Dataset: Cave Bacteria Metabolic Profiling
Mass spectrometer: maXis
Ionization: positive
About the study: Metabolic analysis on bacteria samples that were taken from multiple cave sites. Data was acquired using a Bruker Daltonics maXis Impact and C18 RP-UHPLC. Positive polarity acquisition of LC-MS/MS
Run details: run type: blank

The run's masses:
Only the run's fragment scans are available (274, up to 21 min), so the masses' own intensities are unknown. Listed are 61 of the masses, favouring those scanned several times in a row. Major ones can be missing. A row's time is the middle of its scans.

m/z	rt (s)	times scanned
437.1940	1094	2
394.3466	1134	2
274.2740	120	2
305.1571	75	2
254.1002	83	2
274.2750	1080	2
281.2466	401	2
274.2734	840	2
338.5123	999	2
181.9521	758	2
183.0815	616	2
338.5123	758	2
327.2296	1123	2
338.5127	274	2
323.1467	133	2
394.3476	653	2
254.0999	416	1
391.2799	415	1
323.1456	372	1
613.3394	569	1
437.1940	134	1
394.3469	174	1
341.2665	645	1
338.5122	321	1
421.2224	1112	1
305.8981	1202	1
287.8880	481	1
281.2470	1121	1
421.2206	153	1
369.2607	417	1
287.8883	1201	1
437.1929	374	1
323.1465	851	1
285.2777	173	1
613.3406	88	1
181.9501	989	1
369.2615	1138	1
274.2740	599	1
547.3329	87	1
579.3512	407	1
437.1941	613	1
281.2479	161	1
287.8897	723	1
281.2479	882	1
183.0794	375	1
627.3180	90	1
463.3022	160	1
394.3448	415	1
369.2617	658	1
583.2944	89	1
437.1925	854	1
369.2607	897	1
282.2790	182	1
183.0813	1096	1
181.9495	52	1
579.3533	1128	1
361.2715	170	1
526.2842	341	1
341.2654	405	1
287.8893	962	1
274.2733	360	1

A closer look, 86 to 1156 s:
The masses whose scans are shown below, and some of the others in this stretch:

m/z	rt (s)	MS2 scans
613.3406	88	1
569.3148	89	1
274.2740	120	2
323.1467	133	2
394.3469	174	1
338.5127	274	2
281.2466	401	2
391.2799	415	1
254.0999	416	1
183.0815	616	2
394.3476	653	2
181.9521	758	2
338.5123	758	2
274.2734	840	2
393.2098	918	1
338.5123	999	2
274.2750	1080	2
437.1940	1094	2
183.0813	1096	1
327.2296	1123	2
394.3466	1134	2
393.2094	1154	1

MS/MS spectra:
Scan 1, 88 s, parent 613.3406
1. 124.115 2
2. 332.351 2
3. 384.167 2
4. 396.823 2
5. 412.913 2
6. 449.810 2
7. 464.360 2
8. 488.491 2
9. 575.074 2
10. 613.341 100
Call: Best ion formula, uncertain: C26H54NaO14+. Another ion of the same compound would help confirm this.

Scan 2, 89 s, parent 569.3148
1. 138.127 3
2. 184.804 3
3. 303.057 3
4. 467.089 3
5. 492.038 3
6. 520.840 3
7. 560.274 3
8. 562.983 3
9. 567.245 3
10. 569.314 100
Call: Best ion formula, uncertain: C24H50NaO13+. Another ion of the same compound would help confirm this.

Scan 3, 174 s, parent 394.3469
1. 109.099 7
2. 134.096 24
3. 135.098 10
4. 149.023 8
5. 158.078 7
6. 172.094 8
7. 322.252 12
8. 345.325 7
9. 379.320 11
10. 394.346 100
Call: Likely DODPA, CC(C)(C)CC(C)(C)c1ccc(Nc2ccc(C(C)(C)CC(C)(C)C)cc2)cc1 (C28H43N, [M+H]+).

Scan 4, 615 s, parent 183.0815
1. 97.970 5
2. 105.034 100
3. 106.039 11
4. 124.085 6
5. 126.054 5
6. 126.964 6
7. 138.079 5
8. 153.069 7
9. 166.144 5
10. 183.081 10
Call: Tentatively Benzophenone, O=C(c1ccccc1)c1ccccc1 or a related isomer (C13H10O, [M+H]+). This scan alone may not settle the call.
Peak formulas, by exact mass:
- 183.081: precursor
- 153.069: C12H9+ (CH2O lost)
- 105.034: C7H5O+ (C6H6 lost)
Candidates for C13H10O [M+H]+, with the chance of each:
- Benzophenone, O=C(c1ccccc1)c1ccccc1 0.36
- something else 0.64

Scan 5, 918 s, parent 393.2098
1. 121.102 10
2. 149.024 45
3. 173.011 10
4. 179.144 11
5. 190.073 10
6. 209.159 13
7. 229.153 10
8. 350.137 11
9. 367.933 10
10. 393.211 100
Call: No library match. No confident formula. Small ions: 121.102 C9H13+.

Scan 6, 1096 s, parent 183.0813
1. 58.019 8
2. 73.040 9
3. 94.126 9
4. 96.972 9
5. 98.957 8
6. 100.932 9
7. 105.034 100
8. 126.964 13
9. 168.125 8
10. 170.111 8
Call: Tentatively Benzophenone, O=C(c1ccccc1)c1ccccc1 (C13H10O, [M+H]+).
Peak formulas, by exact mass:
- 105.034: C7H5O+ (C6H6 lost)
Candidates for C13H10O [M+H]+, with the chance of each:
- Benzophenone, O=C(c1ccccc1)c1ccccc1 0.61
- something else 0.39

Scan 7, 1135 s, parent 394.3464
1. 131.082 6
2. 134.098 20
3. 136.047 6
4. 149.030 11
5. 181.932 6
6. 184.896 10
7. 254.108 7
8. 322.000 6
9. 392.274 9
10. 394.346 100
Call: Likely DODPA, CC(C)(C)CC(C)(C)c1ccc(Nc2ccc(C(C)(C)CC(C)(C)C)cc2)cc1 or a close isomer (C28H43N, [M+H]+).

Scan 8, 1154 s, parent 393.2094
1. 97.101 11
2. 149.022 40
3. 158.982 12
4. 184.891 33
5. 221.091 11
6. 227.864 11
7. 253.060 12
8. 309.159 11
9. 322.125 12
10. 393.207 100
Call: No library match. No confident formula. Small ions: 97.101 C7H13+.

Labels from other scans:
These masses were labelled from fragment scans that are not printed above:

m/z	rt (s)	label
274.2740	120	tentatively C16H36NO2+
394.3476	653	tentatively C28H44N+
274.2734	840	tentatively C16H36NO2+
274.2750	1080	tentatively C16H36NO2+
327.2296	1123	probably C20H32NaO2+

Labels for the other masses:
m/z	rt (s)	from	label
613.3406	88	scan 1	tentatively C26H54NaO14+
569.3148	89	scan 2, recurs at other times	tentatively C24H50NaO13+ (perhaps background, or a peak's tail)
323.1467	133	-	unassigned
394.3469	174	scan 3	likely DODPA, C28H43N [M+H]+, usually a lab contaminant
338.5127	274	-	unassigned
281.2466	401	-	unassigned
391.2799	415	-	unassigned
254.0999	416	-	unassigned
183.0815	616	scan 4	tentatively Benzophenone or an isomer, C13H10O [M+H]+, usually a lab contaminant
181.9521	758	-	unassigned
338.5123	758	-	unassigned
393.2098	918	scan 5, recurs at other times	unassigned (perhaps background, or a peak's tail)
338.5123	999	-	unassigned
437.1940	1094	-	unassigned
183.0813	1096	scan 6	tentatively Benzophenone, C13H10O [M+H]+, usually a lab contaminant
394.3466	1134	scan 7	likely DODPA or an isomer, C28H43N [M+H]+, usually a lab contaminant
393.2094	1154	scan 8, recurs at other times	unassigned (perhaps background, or a peak's tail)